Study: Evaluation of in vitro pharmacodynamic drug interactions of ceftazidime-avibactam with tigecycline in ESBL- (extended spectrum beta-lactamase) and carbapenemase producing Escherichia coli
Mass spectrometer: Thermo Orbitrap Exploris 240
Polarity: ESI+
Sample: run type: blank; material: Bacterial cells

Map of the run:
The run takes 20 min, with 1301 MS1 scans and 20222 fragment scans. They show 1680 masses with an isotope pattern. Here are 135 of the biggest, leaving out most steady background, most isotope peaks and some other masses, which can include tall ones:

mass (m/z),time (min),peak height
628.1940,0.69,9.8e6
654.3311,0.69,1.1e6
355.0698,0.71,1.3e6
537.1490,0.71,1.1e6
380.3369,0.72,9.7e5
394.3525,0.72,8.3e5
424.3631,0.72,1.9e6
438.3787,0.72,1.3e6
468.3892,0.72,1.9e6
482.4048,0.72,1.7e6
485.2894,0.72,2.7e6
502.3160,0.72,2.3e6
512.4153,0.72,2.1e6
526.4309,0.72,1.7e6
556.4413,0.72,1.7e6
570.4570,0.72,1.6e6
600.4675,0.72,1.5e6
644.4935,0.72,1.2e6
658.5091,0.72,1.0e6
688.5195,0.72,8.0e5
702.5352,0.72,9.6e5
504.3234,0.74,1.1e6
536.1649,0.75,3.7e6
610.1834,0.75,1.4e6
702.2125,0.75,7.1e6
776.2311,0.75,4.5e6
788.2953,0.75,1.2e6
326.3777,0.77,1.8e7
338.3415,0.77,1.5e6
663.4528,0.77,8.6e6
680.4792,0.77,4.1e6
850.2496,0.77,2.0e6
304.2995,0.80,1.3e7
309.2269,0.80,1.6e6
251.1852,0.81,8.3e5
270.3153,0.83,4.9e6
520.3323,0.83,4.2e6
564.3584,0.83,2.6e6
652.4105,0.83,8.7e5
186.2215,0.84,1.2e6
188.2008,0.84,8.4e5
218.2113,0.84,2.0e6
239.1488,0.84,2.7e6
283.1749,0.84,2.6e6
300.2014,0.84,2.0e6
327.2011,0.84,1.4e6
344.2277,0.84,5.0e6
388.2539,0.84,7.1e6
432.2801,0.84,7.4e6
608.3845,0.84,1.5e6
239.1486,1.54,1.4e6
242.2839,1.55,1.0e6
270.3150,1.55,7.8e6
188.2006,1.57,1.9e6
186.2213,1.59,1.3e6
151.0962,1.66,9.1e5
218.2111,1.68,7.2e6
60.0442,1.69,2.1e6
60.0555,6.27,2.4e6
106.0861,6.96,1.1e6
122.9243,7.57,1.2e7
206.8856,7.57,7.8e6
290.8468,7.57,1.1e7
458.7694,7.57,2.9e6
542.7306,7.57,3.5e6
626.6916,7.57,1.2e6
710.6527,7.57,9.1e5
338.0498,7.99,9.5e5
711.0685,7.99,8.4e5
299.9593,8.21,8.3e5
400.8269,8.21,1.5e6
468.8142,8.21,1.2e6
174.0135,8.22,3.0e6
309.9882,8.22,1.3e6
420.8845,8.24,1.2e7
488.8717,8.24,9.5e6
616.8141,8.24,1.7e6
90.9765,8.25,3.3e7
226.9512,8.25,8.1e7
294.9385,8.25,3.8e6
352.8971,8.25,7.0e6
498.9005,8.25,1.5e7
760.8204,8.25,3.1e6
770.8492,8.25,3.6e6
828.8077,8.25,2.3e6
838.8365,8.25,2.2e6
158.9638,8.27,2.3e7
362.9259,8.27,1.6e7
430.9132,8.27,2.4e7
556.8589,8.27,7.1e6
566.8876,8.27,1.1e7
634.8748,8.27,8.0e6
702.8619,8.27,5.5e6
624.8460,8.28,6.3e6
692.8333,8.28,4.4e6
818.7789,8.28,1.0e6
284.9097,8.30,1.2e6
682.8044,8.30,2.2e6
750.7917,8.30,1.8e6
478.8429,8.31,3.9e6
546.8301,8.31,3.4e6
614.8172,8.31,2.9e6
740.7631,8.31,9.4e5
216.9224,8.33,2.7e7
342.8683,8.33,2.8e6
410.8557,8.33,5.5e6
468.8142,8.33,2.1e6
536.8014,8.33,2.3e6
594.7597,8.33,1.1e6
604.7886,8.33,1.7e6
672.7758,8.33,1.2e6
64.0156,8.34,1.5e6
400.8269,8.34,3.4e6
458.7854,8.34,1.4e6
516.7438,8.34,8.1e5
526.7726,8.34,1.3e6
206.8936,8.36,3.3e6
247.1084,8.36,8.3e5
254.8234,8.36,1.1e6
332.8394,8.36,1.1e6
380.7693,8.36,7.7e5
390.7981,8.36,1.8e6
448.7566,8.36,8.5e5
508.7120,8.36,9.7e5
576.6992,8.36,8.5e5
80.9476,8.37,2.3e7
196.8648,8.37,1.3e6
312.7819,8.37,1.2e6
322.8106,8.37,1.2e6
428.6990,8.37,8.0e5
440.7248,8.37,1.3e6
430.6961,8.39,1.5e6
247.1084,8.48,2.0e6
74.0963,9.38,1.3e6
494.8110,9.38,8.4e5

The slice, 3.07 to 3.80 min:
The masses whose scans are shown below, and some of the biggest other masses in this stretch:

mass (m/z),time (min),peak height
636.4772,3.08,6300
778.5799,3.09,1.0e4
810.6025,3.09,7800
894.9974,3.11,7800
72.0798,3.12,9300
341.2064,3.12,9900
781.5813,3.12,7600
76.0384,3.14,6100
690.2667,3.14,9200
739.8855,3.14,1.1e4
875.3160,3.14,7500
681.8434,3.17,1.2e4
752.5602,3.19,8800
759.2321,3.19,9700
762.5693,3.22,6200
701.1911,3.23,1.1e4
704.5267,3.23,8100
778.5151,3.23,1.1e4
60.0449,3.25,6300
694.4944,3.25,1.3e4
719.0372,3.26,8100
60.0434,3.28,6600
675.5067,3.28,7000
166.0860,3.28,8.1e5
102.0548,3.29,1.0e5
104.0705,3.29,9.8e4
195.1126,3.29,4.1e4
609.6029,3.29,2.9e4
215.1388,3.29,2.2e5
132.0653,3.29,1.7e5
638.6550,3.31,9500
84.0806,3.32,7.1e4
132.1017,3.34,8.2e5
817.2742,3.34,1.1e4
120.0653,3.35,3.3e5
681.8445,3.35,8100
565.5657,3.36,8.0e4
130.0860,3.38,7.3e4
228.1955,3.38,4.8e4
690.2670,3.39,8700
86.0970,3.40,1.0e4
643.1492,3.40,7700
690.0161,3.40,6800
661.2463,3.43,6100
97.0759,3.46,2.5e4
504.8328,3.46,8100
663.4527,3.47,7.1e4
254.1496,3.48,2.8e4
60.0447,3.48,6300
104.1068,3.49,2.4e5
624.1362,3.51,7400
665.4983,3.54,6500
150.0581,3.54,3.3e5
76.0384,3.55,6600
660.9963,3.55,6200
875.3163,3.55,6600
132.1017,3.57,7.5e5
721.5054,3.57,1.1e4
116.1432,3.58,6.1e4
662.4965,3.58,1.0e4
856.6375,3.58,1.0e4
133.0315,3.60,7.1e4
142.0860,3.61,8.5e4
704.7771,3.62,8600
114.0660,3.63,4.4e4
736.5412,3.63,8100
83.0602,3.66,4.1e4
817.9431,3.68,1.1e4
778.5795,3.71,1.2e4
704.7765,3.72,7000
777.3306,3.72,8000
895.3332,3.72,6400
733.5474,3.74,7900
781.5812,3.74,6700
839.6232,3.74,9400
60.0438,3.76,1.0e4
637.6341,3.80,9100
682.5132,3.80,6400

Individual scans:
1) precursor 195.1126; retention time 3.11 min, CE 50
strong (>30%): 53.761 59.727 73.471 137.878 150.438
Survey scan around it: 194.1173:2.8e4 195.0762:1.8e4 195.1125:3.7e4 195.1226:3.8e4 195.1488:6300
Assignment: Composition C10H15N2O2+; not identified further. A better scan would help confirm this. Much of the strong signal is not assigned to this ion. The spectrum may be mixed.

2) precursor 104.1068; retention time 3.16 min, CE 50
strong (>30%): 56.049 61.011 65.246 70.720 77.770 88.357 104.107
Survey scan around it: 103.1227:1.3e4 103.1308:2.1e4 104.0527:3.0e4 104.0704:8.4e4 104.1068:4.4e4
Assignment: Composition C5H14NO+; not identified further. Much of the strong signal is not assigned to this ion. The spectrum may be mixed.

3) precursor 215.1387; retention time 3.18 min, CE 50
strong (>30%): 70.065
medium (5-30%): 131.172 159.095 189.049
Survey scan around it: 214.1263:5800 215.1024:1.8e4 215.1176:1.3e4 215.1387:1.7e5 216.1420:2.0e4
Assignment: Composition C10H19N2O3+; not identified further. Estimated probability 0.97. Likely class: Carboxylic acids and derivatives.
Annotated peaks:
  m/z 70.065 C4H8N+

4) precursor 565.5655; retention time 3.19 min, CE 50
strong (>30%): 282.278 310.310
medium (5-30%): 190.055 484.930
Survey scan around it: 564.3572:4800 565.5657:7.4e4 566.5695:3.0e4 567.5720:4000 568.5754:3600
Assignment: Composition C36H73N2O2+; not identified further. Estimated probability 0.93.
Possible structures for C36H72N2O2 [M+H]+ (probability):
  N-[2-(hexadecanoylamino)ethyl]octadecanamide, CCCCCCCCCCCCCCCCCC(=O)NCCNC(=O)CCCCCCCCCCCCCCC (0.18)
  N-[4-(hexadecanoylamino)butyl]hexadecanamide, CCCCCCCCCCCCCCCC(=O)NCCCCNC(=O)CCCCCCCCCCCCCCC (0.04)
  something else (0.78)
Annotated peaks:
  m/z 282.278 C18H36NO+
  m/z 310.310 C20H40NO+

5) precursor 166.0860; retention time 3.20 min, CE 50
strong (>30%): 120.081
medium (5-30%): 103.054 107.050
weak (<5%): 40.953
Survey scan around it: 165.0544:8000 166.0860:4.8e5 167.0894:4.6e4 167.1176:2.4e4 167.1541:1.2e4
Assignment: [M+H]+ of C9H11NO2: Phenylalanine, NC(Cc1ccccc1)C(=O)O. Estimated probability 0.94. Likely class: Carboxylic acids and derivatives.
Possible structures for C9H11NO2 [M+H]+ (probability):
  Phenylalanine, NC(Cc1ccccc1)C(=O)O (0.94)
  something else (0.06)
Annotated peaks:
  m/z 103.054 C8H7+ loss of CH5NO2
  m/z 107.050 C7H7O+ loss of C2H5NO
  m/z 120.081 C8H10N+ phenylalanine immonium

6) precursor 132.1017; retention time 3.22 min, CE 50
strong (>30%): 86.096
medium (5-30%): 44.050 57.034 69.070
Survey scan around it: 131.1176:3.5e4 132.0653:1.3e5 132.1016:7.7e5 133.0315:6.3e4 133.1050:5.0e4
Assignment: [M+H]+ of C6H13NO2; probably Leucine, CC(C)CC(N)C(=O)O or a near isomer. Estimated probability 0.83. Likely class: Carboxylic acids and derivatives.
Annotated peaks:
  m/z 44.050 C2H6N+ loss of C4H8O2
  m/z 57.034 C3H5O+ loss of C3H9NO
  m/z 69.070 C5H9+ loss of CH5NO2
  m/z 86.096 C5H12N+ loss of CH2O2

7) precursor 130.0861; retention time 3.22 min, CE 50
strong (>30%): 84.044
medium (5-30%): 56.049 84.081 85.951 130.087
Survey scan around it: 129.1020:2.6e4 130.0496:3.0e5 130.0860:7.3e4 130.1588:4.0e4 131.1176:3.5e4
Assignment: Likely formula C6H11NO2 ([M+H]+, ion C6H12NO2+). Estimated probability 0.77. The spectrum may be mixed.
Annotated peaks:
  m/z 56.049 C3H6N+ loss of C3H6O2
  m/z 84.044 C4H6NO+ loss of C2H6O
  m/z 84.081 C5H10N+ loss of CH2O2
  m/z 130.087 precursor

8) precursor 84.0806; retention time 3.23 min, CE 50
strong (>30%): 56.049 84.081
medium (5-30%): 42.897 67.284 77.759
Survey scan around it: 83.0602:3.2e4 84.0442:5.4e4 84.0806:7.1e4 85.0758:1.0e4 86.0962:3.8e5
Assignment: Composition C5H10N+; not identified further. A better scan would help confirm this.

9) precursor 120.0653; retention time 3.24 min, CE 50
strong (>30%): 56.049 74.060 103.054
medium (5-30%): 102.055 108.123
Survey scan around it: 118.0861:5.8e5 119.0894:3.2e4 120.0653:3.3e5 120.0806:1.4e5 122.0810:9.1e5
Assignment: Likely formula C4H9NO3 ([M+H]+, ion C4H10NO3+). Estimated probability 0.98. Likely class: Carboxylic acids and derivatives.
Possible structures for C4H9NO3 [M+H]+ (probability):
  threonine, CC(O)C(N)C(=O)O (0.32)
  Homoserine, NC(CCO)C(=O)O (0.06)
  something else (0.62)
Annotated peaks:
  m/z 56.049 C3H6N+ loss of CH2O2 + H2O
  m/z 74.060 C3H8NO+ loss of CH2O2
  m/z 102.055 C4H8NO2+ loss of H2O

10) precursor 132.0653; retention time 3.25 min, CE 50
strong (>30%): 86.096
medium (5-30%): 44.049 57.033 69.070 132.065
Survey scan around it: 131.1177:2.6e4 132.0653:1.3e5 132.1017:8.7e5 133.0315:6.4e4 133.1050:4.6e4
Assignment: Composition C5H10NO3+; not identified further. Much of the strong signal is not assigned to this ion. The spectrum may be mixed.

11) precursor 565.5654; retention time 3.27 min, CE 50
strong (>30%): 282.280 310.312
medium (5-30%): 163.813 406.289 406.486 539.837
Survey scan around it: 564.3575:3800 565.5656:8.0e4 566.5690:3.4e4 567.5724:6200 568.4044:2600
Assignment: Composition C36H73N2O2+; not identified further. A better scan would help confirm this.

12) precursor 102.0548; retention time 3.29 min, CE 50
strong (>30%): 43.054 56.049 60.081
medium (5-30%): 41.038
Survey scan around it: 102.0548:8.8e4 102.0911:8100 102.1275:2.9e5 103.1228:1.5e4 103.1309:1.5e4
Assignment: Likely formula C4H7NO2 ([M+H]+, ion C4H8NO2+). Estimated probability 0.75. The spectrum may be mixed.
Annotated peaks:
  m/z 41.038 C3H5+ loss of CH3NO2
  m/z 43.054 C3H7+ loss of CHNO2
  m/z 56.049 C3H6N+ loss of CH2O2

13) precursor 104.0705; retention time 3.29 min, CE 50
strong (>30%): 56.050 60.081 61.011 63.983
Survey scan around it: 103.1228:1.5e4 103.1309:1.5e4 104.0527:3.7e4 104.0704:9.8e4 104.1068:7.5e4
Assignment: Likely formula C4H9NO2 ([M+H]+, ion C4H10NO2+). Estimated probability 0.79. The spectrum may be mixed.
Annotated peaks:
  m/z 56.050 C3H6N+ loss of CH4O2
  m/z 60.081 C3H10N+ loss of CO2

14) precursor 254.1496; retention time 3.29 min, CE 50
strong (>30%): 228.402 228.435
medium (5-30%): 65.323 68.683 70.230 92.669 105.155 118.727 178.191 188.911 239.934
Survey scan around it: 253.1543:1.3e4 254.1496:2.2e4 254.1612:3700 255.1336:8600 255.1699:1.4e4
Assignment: Composition C12H20N3O3+; not identified further. A better scan would help confirm this. Much of the strong signal is not assigned to this ion.

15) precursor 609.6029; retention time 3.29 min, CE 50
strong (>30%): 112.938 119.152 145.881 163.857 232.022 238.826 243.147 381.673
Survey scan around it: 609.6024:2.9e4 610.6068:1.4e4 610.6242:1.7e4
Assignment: Reads as inorganic or metal-containing ion. Estimated probability 0.65.

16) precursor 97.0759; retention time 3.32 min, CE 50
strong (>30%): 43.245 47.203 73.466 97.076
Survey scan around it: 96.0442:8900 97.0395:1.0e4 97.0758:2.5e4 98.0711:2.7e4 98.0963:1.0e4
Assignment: Composition C5H9N2+; not identified further. A better scan would help confirm this.

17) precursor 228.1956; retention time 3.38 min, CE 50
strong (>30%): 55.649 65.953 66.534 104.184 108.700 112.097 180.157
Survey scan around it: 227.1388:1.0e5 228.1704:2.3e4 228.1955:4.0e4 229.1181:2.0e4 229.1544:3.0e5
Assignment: Ion formula probably C13H26NO2+. Much of the strong signal is not assigned to this ion. The spectrum may be mixed.

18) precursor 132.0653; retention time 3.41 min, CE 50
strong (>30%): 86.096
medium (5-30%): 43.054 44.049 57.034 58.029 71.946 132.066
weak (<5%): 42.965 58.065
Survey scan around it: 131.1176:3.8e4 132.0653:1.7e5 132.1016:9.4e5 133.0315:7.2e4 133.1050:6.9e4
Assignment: Composition C5H10NO3+; not identified further. Much of the strong signal is not assigned to this ion. The spectrum may be mixed.

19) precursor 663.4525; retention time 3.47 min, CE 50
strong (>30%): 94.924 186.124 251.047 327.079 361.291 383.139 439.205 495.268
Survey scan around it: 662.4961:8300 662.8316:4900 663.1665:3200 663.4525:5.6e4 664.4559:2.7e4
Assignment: Composition C42H64O4P+; not identified further.

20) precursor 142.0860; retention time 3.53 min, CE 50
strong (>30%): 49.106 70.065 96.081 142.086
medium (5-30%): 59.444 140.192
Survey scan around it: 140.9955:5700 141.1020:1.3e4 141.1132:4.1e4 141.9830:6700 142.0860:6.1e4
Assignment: Composition C7H12NO2+; not identified further. Estimated probability 1.00.
Possible structures for C7H11NO2 [M+H]+ (probability):
  CC1OC(=O)C2CCCN12 (0.14)
  something else (0.86)
Annotated peaks:
  m/z 70.065 C4H8N+ loss of C3H4O2
  m/z 96.081 C6H10N+ loss of CH2O2
  m/z 142.086 precursor

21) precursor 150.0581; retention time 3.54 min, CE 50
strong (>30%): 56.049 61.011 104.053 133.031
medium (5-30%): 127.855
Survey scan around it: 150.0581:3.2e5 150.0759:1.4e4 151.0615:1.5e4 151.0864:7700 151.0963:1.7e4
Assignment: Likely formula C5H11NO2S ([M+H]+, ion C5H12NO2S+). Estimated probability 0.77.
Possible structures for C5H11NO2S [M+H]+ (probability):
  Methionine, CSCCC(N)C(=O)O (0.32)
  something else (0.68)
Annotated peaks:
  m/z 56.049 C3H6N+ loss of C2H6O2S
  m/z 61.011 C2H5S+ loss of C3H7NO2
  m/z 104.053 C4H10NS+ loss of CH2O2
  m/z 133.031 C5H9O2S+ loss of NH3

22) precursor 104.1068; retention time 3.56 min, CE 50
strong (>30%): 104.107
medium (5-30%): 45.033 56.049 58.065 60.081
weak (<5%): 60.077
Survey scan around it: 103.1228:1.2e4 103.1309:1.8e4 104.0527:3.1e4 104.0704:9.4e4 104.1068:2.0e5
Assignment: Composition C5H14NO+; not identified further. Estimated probability 1.00.
Annotated peaks:
  m/z 45.033 C2H5O+ loss of C3H9N
  m/z 56.049 C3H6N+
  m/z 58.065 C3H8N+ loss of C2H6O
  m/z 60.081 C3H10N+ loss of C2H4O
  m/z 104.107 precursor

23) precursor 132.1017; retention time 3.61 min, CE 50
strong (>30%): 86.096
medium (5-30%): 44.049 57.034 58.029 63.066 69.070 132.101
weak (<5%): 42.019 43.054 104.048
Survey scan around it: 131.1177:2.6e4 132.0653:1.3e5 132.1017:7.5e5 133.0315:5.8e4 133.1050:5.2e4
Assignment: [M+H]+ of C6H13NO2; probably Leucine, CC(C)CC(N)C(=O)O or a near isomer. Estimated probability 0.83. Likely class: Carboxylic acids and derivatives.
Annotated peaks:
  m/z 43.054 C3H7+ loss of C3H7NO2
  m/z 44.049 C2H6N+ loss of C4H8O2
  m/z 57.034 C3H5O+ loss of C3H9NO
  m/z 58.029 C2H4NO+ loss of C4H10O
  m/z 69.070 C5H9+ loss of CH5NO2
  m/z 86.096 C5H12N+ loss of CH2O2
  m/z 132.101 precursor

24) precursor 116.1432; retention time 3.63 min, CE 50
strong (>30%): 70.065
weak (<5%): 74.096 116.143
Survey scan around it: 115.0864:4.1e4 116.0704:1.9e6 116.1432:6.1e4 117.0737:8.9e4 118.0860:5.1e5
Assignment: Ion formula probably C7H18N+. Much of the strong signal is not assigned to this ion. The spectrum may be mixed.

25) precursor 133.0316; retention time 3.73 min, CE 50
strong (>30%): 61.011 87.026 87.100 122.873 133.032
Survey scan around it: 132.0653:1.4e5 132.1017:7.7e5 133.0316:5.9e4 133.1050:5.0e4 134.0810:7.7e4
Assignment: Composition C5H9O2S+; not identified further. Estimated probability 0.99.
Annotated peaks:
  m/z 61.011 C2H5S+ loss of C3H4O2
  m/z 87.026 C4H7S+ loss of CH2O2
  m/z 133.032 precursor

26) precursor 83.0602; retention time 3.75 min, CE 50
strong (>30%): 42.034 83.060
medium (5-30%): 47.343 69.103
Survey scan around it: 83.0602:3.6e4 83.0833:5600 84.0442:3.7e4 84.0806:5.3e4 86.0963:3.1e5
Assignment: Composition C4H7N2+; not identified further. Possibly formed in the source. Estimated probability 0.95.
Annotated peaks:
  m/z 42.034 C2H4N+ loss of C2H3N
  m/z 83.060 precursor

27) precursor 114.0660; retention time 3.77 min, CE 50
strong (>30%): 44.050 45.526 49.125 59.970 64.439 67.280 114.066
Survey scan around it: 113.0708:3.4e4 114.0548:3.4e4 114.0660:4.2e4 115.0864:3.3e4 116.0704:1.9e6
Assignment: Composition C4H8N3O+; not identified further. A better scan would help confirm this. Much of the strong signal is not assigned to this ion. The spectrum may be mixed.

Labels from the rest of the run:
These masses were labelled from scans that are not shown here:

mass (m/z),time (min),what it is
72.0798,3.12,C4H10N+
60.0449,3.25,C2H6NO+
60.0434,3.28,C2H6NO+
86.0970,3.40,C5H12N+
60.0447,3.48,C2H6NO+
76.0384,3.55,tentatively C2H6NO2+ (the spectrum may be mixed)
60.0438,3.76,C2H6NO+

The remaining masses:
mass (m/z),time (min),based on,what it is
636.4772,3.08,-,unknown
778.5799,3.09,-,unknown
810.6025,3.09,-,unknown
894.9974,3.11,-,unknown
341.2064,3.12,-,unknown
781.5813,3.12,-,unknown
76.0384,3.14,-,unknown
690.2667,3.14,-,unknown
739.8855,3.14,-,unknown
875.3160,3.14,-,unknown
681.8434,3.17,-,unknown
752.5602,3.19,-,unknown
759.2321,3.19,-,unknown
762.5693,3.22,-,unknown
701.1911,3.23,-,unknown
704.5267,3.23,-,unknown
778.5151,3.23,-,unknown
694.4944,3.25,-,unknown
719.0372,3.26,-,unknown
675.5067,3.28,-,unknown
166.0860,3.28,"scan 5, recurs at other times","Phenylalanine, C9H11NO2 [M+H]+ (perhaps background, or a peak's tail)"
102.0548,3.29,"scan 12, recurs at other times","probably C4H7NO2 [M+H]+ (the spectrum may be mixed) (perhaps background, or a peak's tail)"
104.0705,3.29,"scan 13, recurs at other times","probably C4H9NO2 [M+H]+ (the spectrum may be mixed) (perhaps background, or a peak's tail)"
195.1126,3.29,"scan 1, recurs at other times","probably C10H15N2O2+ (the spectrum may be mixed) (perhaps background, or a peak's tail)"
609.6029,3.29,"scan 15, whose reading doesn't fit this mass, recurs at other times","unknown (perhaps background, or a peak's tail)"
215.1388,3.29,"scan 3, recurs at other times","C10H19N2O3+ (perhaps background, or a peak's tail)"
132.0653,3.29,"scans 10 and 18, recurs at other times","probably C5H10NO3+ (the spectrum may be mixed) (perhaps background, or a peak's tail)"
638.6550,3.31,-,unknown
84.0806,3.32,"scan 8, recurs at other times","probably C5H10N+ (perhaps background, or a peak's tail)"
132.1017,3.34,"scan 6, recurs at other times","likely Leucine or an isomer, C6H13NO2 [M+H]+ (perhaps background, or a peak's tail)"
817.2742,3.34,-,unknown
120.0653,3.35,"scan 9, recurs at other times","probably C4H9NO3 [M+H]+ (perhaps background, or a peak's tail)"
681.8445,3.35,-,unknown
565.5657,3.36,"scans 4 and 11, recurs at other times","C36H73N2O2+ (perhaps background, or a peak's tail)"
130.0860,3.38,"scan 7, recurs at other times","probably C6H11NO2 [M+H]+ (the spectrum may be mixed) (perhaps background, or a peak's tail)"
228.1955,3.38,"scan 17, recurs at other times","tentatively C13H26NO2+ (the spectrum may be mixed) (perhaps background, or a peak's tail)"
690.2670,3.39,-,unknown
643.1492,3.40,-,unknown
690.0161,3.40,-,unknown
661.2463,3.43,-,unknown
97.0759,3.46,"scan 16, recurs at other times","probably C5H9N2+ (perhaps background, or a peak's tail)"
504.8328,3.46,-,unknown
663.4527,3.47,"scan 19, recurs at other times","probably C42H64O4P+ (perhaps background, or a peak's tail)"
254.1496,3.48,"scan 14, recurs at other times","probably C12H20N3O3+ (the spectrum may be mixed) (perhaps background, or a peak's tail)"
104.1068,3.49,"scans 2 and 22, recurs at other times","probably C5H14NO+ (the spectrum may be mixed) (perhaps background, or a peak's tail)"
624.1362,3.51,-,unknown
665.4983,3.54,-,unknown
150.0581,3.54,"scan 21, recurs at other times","probably C5H11NO2S [M+H]+ (perhaps background, or a peak's tail)"
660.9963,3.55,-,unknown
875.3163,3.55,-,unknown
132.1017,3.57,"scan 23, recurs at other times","likely Leucine or an isomer, C6H13NO2 [M+H]+ (perhaps background, or a peak's tail)"
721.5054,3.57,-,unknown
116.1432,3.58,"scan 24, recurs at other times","tentatively C7H18N+ (the spectrum may be mixed) (perhaps background, or a peak's tail)"
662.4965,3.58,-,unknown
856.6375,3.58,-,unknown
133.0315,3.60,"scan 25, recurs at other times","C5H9O2S+ (perhaps background, or a peak's tail)"
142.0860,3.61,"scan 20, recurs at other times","C7H12NO2+ (perhaps background, or a peak's tail)"
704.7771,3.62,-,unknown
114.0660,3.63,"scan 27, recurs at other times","probably C4H8N3O+ (the spectrum may be mixed) (perhaps background, or a peak's tail)"
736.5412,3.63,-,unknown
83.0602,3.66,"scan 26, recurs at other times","probably C4H7N2+ (perhaps background, or a peak's tail)"
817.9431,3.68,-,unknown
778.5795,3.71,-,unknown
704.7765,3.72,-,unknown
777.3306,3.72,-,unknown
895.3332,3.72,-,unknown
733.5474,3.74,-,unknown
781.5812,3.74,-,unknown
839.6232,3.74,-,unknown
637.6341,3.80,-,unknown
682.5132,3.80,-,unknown